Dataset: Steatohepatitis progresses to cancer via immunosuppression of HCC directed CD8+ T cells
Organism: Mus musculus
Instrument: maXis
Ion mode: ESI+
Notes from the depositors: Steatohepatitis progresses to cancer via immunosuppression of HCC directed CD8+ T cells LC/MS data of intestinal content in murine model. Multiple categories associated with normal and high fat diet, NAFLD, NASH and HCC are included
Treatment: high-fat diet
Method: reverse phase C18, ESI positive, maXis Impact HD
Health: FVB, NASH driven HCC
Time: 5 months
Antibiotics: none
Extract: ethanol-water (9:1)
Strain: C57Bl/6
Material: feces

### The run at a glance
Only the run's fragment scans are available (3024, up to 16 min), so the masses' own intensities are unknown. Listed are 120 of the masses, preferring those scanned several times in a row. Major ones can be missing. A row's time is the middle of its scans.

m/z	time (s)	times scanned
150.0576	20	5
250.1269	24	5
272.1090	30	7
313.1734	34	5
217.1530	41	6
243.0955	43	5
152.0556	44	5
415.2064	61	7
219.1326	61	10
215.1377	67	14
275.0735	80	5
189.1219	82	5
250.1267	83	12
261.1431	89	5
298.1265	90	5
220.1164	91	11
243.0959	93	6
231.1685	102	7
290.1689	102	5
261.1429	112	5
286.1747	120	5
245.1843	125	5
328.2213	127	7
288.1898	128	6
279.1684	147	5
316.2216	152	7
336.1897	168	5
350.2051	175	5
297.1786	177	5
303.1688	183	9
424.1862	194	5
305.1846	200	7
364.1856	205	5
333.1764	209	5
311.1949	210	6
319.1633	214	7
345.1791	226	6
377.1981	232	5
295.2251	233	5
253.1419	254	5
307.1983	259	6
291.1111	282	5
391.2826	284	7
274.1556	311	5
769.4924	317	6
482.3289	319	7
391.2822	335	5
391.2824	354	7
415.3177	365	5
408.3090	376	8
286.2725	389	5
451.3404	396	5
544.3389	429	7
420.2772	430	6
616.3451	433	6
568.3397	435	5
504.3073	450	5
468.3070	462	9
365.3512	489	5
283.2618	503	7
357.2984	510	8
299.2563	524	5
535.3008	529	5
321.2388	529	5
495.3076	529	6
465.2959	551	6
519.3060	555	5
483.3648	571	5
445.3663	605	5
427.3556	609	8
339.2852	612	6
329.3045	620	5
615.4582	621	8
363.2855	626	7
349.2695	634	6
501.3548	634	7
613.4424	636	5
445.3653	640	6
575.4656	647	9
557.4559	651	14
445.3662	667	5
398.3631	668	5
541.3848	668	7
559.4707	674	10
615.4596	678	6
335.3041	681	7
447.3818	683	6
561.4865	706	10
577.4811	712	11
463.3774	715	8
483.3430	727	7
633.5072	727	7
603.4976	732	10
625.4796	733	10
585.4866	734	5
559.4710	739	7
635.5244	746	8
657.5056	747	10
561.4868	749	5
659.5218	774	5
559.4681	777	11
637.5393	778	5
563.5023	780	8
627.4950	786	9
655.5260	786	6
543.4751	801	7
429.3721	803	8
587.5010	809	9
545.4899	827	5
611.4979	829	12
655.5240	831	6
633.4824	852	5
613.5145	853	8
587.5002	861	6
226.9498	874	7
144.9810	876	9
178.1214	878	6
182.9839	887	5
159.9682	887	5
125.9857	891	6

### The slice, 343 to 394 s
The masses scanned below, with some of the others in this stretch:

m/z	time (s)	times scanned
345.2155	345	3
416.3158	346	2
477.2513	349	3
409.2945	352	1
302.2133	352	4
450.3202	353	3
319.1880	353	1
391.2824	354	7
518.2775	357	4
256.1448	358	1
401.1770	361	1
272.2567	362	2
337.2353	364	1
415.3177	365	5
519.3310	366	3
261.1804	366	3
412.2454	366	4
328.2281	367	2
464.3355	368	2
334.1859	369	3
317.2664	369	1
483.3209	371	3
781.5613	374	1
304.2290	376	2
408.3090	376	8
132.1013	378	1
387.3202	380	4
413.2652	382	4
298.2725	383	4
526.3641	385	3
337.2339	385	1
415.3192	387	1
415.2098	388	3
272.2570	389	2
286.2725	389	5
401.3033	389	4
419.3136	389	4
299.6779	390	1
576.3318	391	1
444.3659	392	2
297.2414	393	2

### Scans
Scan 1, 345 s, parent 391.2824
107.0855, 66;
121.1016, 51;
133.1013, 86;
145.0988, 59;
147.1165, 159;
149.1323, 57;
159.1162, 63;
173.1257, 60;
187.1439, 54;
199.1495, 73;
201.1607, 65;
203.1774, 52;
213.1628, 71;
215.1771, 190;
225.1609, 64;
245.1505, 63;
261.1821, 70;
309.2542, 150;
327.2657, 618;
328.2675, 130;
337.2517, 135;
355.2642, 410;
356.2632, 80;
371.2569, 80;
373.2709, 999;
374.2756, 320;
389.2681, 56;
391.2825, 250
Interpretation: Level 3: C24H38O4 | [M+H]+ | 12-Ketolithocholic acid or isomer | C1CC2CC(O)CCC2(C)C2CC(=O)C3(C)C(C(C)CCC(=O)O)CCC3C12.
Peak assignments:
  391.2825 = C24H39O4+ (precursor)
  373.2709 = C24H37O3+
  355.2642 = C24H35O2+
  337.2517 = C24H33O+
  327.2657 = C23H35O+
  309.2542 = C23H33+
  261.1821 = C17H25O2+
  245.1505 = C16H21O2+
  215.1771 = C16H23+
  213.1628 = C16H21+
  159.1162 = C12H15+
  149.1323 = C11H17+
  147.1165 = C11H15+
  133.1013 = C10H13+
  121.1016 = C9H13+
  107.0855 = C8H11+

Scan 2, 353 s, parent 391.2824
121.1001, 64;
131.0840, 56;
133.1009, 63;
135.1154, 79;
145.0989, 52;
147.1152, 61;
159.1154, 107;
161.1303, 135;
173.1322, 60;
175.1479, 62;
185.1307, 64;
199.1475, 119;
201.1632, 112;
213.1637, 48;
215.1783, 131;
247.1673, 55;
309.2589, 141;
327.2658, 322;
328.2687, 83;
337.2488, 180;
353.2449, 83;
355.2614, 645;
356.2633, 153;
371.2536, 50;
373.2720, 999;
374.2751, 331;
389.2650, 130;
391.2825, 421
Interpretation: Ion formula C24H39O4+; adduct and structure open.
Peak assignments:
  391.2825 = C24H39O4+ (precursor)
  373.2720 = C24H37O3+
  355.2614 = C24H35O2+
  337.2488 = C24H33O+
  327.2658 = C23H35O+
  309.2589 = C23H33+
  247.1673 = C16H23O2+
  215.1783 = C16H23+
  213.1637 = C16H21+
  201.1632 = C15H21+
  199.1475 = C15H19+
  185.1307 = C14H17+
  175.1479 = C13H19+
  173.1322 = C13H17+
  159.1154 = C12H15+
  147.1152 = C11H15+
  135.1154 = C10H15+
  133.1009 = C10H13+
  131.0840 = C10H11+
  121.1001 = C9H13+

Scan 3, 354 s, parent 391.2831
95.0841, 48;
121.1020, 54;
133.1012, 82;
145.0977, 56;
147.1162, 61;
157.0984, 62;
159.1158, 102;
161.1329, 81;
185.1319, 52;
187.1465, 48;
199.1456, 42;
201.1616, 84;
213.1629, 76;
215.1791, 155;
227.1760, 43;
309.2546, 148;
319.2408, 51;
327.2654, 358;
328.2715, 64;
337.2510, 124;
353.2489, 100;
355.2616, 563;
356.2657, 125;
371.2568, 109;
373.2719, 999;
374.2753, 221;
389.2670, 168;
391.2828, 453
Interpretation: Formula C24H38O4, ion [M+H]+. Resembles 12-Ketolithocholic acid (C12CCC(C(C)CCC(=O)O)C1(C)C(=O)CC1C2CCC2CC(O)CCC21C) but not peak for peak; possibly an isomer.
Peak assignments:
  391.2828 = C24H39O4+ (precursor)
  373.2719 = C24H37O3+
  355.2616 = C24H35O2+
  337.2510 = C24H33O+
  327.2654 = C23H35O+
  319.2408 = C24H31+
  309.2546 = C23H33+
  215.1791 = C16H23+
  213.1629 = C16H21+
  201.1616 = C15H21+
  199.1456 = C15H19+
  187.1465 = C14H19+
  185.1319 = C14H17+
  161.1329 = C12H17+
  159.1158 = C12H15+
  147.1162 = C11H15+
  133.1012 = C10H13+
  121.1020 = C9H13+
  95.0841 = C7H11+

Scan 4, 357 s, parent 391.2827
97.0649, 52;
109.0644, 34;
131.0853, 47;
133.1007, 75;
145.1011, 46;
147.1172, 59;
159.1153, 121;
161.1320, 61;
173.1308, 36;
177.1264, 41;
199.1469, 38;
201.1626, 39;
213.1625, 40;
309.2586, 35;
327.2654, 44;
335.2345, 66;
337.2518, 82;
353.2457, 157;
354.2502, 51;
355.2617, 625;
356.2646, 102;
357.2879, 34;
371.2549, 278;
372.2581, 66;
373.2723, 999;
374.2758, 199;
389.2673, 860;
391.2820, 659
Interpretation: Ion formula C24H39O4+; adduct and structure open.
Peak assignments:
  391.2820 = C24H39O4+ (precursor)
  373.2723 = C24H37O3+
  355.2617 = C24H35O2+
  337.2518 = C24H33O+
  327.2654 = C23H35O+
  213.1625 = C16H21+
  177.1264 = C12H17O+
  161.1320 = C12H17+
  159.1153 = C12H15+
  147.1172 = C11H15+
  145.1011 = C11H13+
  133.1007 = C10H13+
  131.0853 = C10H11+
  97.0649 = C6H9O+

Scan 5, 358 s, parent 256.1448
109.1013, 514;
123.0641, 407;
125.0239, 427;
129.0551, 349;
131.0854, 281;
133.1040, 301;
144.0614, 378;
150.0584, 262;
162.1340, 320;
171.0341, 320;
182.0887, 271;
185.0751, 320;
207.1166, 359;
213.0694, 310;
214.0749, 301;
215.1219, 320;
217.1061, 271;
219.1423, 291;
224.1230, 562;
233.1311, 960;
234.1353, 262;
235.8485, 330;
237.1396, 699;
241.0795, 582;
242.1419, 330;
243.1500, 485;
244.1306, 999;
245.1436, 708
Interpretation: Fragments with one fitting formula: 131.0854 C10H11+, 109.1013 C8H13+.

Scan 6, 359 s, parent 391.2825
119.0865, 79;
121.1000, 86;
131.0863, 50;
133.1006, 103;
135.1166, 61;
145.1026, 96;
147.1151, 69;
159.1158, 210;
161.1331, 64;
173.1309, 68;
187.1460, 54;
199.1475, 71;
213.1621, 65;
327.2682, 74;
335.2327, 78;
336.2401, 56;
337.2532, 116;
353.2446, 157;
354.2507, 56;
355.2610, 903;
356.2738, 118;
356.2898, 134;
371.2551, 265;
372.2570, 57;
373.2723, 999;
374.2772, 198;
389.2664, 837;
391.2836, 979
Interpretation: Ion formula C24H39O4+; adduct and structure open.
Peak assignments:
  391.2836 = C24H39O4+ (precursor)
  373.2723 = C24H37O3+
  355.2610 = C24H35O2+
  337.2532 = C24H33O+
  327.2682 = C23H35O+
  213.1621 = C16H21+
  199.1475 = C15H19+
  187.1460 = C14H19+
  173.1309 = C13H17+
  161.1331 = C12H17+
  159.1158 = C12H15+
  147.1151 = C11H15+
  135.1166 = C10H15+
  133.1006 = C10H13+
  131.0863 = C10H11+
  121.1000 = C9H13+
  119.0865 = C9H11+

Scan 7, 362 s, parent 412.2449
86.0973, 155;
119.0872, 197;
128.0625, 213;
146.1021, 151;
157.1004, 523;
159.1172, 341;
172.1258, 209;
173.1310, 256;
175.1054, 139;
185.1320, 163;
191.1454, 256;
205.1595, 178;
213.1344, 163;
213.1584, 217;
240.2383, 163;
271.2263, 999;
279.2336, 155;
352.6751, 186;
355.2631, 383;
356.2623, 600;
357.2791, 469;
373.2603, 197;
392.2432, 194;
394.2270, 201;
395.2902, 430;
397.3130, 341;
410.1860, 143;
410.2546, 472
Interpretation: LPE 13:0, C18H38NO7P, [M+H]+; lysophosphatidylethanolamine by its class-specific fragments. The spectrum gives chain length, not branching or attachment site.
Peak assignments:
  271.2263 = C16H31O3+
  205.1595 = C14H21O+
  185.1320 = C14H17+
  173.1310 = C13H17+
  159.1172 = C12H15+
  157.1004 = C12H13+

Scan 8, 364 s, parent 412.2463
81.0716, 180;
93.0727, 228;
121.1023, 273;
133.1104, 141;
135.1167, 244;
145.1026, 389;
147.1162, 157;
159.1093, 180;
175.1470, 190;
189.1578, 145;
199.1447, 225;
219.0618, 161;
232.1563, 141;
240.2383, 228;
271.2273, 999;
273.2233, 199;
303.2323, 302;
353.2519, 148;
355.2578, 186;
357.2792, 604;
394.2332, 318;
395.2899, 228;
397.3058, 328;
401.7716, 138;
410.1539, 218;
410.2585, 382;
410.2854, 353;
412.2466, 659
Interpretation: [M+H]+ of LPE 13:0, C18H38NO7P (rule-based lipid annotation).
Peak assignments:
  412.2466 = C18H39NO7P+ (precursor)
  394.2332 = C18H37NO6P+
  271.2273 = C16H31O3+
  219.0618 = C5H16O7P+
  175.1470 = C13H19+
  147.1162 = C11H15+
  135.1167 = C10H15+

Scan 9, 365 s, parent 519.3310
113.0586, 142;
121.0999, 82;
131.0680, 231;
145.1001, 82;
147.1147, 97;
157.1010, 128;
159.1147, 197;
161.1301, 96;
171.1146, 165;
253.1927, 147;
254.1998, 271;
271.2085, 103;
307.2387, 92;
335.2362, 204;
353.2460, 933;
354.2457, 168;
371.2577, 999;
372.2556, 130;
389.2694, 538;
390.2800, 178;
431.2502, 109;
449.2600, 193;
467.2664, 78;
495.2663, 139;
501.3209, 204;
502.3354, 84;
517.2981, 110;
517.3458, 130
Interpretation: Ion formula probably C30H47O7+.
Peak assignments:
  501.3209 = C30H45O6+
  389.2694 = C24H37O4+
  371.2577 = C24H35O3+
  353.2460 = C24H33O2+
  307.2387 = C23H31+
  253.1927 = C19H25+
  171.1146 = C13H15+
  159.1147 = C12H15+
  157.1010 = C12H13+
  145.1001 = C11H13+
  121.0999 = C9H13+
  113.0586 = C6H9O2+

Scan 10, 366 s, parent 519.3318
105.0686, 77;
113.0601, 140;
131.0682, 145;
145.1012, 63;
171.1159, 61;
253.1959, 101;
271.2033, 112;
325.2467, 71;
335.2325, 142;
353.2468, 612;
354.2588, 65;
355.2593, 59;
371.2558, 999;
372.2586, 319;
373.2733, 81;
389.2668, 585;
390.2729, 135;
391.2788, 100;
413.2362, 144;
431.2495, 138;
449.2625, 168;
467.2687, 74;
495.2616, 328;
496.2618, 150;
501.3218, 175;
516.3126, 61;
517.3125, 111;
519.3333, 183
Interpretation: Ion formula C30H47O7+; adduct and structure open.
Peak assignments:
  519.3333 = C30H47O7+ (precursor)
  501.3218 = C30H45O6+
  389.2668 = C24H37O4+
  373.2733 = C24H37O3+
  371.2558 = C24H35O3+
  355.2593 = C24H35O2+
  353.2468 = C24H33O2+
  271.2033 = C19H27O+
  253.1959 = C19H25+
  171.1159 = C13H15+
  145.1012 = C11H13+
  131.0682 = C6H11O3+
  113.0601 = C6H9O2+
  105.0686 = C8H9+

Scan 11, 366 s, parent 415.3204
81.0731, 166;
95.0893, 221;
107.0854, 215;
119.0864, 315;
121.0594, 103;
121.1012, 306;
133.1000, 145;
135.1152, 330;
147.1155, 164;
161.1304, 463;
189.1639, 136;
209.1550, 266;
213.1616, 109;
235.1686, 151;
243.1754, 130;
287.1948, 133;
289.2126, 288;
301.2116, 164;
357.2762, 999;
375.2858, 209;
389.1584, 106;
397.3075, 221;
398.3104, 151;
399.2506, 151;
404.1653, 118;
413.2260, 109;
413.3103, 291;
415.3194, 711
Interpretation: Ion formula probably C27H43O3+. Likely class: Steroids and steroid derivatives.
Peak assignments:
  415.3194 = C27H43O3+ (precursor)
  397.3075 = C27H41O2+
  375.2858 = C24H39O3+
  357.2762 = C24H37O2+
  289.2126 = C19H29O2+
  243.1754 = C17H23O+
  235.1686 = C15H23O2+
  213.1616 = C16H21+
  189.1639 = C14H21+
  161.1304 = C12H17+
  147.1155 = C11H15+
  135.1152 = C10H15+
  133.1000 = C10H13+
  121.1012 = C9H13+
  119.0864 = C9H11+
  107.0854 = C8H11+

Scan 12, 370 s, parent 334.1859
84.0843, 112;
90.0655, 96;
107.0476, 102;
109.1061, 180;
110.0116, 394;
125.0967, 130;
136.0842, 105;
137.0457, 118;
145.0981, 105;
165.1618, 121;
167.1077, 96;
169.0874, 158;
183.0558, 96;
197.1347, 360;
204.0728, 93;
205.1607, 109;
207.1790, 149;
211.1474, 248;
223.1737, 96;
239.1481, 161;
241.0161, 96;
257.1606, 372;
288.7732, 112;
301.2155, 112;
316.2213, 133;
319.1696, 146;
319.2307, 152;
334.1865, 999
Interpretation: Fragments with one fitting formula: 125.0967 C8H13O+.

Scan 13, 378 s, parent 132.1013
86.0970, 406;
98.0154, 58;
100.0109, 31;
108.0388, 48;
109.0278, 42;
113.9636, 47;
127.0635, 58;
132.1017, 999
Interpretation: Ion C6H14NO2+, likely [M+H]+ of C6H13NO2; structure open.
Possible structures for C6H13NO2 [M+H]+ (probability):
  Isoleucine, CCC(C)C(N)C(=O)O (0.20)
  Leucine, CC(C)CC(N)C(=O)O (0.05)
  other (0.75)
Peak assignments:
  132.1017 = C6H14NO2+ (precursor)
  86.0970 = C5H12N+

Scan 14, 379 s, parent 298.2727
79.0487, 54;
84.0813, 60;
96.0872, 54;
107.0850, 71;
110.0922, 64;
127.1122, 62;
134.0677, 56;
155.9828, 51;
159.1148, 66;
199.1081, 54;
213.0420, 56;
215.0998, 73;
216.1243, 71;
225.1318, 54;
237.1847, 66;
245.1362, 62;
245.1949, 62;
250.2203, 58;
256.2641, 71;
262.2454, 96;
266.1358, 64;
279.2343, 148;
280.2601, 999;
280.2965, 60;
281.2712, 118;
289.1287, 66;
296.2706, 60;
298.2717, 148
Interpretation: Ion formula C18H36NO2+; adduct and structure open.
Possible structures for C18H35NO2 [M+H]+ (probability):
  Cassine, CC(=O)CCCCCCCCCCC1CCC(O)C(C)N1 (0.19)
  other (0.81)
Peak assignments:
  298.2717 = C18H36NO2+ (precursor)
  280.2601 = C18H34NO+
  256.2641 = C16H34NO+
  159.1148 = C12H15+
  127.1122 = C8H15O+
  107.0850 = C8H11+
  84.0813 = C5H10N+

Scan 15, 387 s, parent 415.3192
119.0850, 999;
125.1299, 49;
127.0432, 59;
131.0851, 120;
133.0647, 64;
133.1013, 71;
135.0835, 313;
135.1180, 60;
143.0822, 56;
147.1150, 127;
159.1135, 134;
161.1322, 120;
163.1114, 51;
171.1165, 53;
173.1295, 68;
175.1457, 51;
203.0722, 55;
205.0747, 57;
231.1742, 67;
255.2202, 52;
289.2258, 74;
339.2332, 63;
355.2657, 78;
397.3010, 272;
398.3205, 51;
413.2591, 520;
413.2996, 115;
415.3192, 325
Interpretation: Ion formula C27H43O3+; adduct and structure open. May be an in-source fragment.
Peak assignments:
  415.3192 = C27H43O3+ (precursor)
  231.1742 = C16H23O+
  171.1165 = C13H15+
  163.1114 = C11H15O+
  161.1322 = C12H17+
  147.1150 = C11H15+
  133.1013 = C10H13+
  133.0647 = C9H9O+
  131.0851 = C10H11+
  119.0850 = C9H11+

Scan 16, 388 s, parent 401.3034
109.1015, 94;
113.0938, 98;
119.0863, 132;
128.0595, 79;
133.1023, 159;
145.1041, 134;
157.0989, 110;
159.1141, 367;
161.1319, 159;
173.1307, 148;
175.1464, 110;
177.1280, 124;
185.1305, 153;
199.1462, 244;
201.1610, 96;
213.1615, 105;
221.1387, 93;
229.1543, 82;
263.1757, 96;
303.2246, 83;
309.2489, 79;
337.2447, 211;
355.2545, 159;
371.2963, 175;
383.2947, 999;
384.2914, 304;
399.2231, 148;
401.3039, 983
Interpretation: Ion formula C26H41O3+; adduct and structure open.
Peak assignments:
  401.3039 = C26H41O3+ (precursor)
  383.2947 = C26H39O2+
  371.2963 = C25H39O2+
  213.1615 = C16H21+
  199.1462 = C15H19+
  185.1305 = C14H17+
  177.1280 = C12H17O+
  175.1464 = C13H19+
  173.1307 = C13H17+
  161.1319 = C12H17+
  119.0863 = C9H11+
  109.1015 = C8H13+

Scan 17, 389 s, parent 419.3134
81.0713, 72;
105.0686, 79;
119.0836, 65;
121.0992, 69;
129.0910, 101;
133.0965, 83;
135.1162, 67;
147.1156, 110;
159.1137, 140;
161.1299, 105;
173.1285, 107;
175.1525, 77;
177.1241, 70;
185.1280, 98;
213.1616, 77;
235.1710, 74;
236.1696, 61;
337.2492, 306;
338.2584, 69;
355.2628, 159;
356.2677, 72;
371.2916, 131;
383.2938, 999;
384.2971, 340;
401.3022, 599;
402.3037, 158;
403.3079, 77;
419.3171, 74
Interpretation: Ion C26H43O4+, likely [M+H]+ of C26H42O4; structure open.
Peak assignments:
  401.3022 = C26H41O3+
  383.2938 = C26H39O2+
  371.2916 = C25H39O2+
  355.2628 = C24H35O2+
  337.2492 = C24H33O+
  213.1616 = C16H21+
  147.1156 = C11H15+
  135.1162 = C10H15+
  129.0910 = C7H13O2+
  119.0836 = C9H11+
  105.0686 = C8H9+

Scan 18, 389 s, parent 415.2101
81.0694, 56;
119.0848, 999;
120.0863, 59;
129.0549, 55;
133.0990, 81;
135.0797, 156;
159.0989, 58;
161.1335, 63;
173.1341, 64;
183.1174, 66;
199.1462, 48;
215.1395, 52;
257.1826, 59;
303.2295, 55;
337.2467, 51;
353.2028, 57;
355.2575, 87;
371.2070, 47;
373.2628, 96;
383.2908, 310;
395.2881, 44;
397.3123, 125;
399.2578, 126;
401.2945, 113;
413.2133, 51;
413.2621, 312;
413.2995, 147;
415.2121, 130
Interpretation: Ion formula C24H31O6+; adduct and structure open.
Peak assignments:
  415.2121 = C24H31O6+ (precursor)
  199.1462 = C15H19+
  183.1174 = C14H15+
  135.0797 = C9H11O+
  129.0549 = C6H9O3+
  119.0848 = C9H11+
  81.0694 = C6H9+

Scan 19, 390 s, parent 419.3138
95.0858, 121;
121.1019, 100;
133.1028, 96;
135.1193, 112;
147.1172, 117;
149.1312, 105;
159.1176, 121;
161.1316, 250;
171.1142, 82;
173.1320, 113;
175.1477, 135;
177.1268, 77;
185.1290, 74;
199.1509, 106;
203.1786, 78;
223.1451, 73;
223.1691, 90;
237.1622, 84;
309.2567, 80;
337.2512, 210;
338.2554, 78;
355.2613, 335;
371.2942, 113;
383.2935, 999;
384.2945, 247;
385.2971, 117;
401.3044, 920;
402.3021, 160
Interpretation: Ion C26H43O4+, likely [M+H]+ of C26H42O4; structure open. Likely class: Steroids and steroid derivatives.
Peak assignments:
  401.3044 = C26H41O3+
  383.2935 = C26H39O2+
  371.2942 = C25H39O2+
  355.2613 = C24H35O2+
  337.2512 = C24H33O+
  309.2567 = C23H33+
  223.1691 = C14H23O2+
  203.1786 = C15H23+
  177.1268 = C12H17O+
  175.1477 = C13H19+
  173.1320 = C13H17+
  161.1316 = C12H17+
  159.1176 = C12H15+
  149.1312 = C11H17+
  147.1172 = C11H15+
  121.1019 = C9H13+
  95.0858 = C7H11+

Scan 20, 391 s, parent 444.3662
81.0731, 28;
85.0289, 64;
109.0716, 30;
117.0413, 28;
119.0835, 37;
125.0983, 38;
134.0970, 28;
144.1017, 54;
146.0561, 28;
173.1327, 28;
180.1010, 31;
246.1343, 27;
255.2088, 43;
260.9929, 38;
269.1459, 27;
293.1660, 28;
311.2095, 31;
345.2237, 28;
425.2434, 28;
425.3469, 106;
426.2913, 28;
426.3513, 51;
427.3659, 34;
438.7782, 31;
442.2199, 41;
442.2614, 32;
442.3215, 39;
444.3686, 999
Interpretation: Fragments are those of a acylcarnitine. Mass fits CAR 18:0;O, C25H49NO5, as [M+H]+.
Peak assignments:
  444.3686 = C25H50NO5+ (precursor)
  246.1343 = C11H20NO5+
  180.1010 = C10H14NO2+
  173.1327 = C13H17+
  144.1017 = C7H14NO2+
  134.0970 = C9H12N+
  119.0835 = C9H11+
  85.0289 = C4H5O2+

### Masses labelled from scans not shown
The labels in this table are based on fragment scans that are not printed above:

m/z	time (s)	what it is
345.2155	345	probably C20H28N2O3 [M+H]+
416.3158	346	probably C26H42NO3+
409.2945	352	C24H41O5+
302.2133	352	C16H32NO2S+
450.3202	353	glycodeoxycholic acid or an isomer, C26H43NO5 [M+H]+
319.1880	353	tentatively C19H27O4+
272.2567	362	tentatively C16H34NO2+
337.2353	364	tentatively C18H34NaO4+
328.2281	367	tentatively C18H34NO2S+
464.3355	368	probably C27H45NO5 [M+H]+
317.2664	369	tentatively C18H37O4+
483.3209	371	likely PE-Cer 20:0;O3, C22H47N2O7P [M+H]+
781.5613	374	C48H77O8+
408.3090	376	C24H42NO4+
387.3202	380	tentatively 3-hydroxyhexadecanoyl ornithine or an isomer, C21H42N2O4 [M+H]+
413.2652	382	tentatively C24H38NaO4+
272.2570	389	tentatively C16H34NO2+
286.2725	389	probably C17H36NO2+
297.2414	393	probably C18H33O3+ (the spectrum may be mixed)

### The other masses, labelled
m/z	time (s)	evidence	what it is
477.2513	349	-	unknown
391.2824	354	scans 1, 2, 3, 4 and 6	tentatively 12-Ketolithocholic acid or an isomer, C24H38O4 [M+H]+
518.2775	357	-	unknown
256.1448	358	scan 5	unknown
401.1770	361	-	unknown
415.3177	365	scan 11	tentatively C27H43O3+
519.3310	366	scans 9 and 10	tentatively C30H47O7+
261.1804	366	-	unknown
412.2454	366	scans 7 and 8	LPE 13:0, C18H38NO7P [M+H]+
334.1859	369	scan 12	unknown
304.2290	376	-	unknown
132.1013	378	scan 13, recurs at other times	probably C6H13NO2 [M+H]+ (perhaps background, or a peak's tail)
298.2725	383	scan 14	C18H36NO2+
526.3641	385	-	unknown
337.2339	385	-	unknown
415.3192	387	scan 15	C27H43O3+
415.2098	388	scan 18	C24H31O6+
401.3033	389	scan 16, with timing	probably [M+H-H2O]+ of the molecule that gives 419.3136 (C26H42O4)
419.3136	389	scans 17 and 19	probably C26H42O4 [M+H]+
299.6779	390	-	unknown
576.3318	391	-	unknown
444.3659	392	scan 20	CAR 18:0;O, C25H49NO5 [M+H]+

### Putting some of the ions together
- At 389 s, 2 masses probably come from one molecule, C26H42O4: 419.3136 [M+H]+ and 401.3033 [M+H-H2O]+.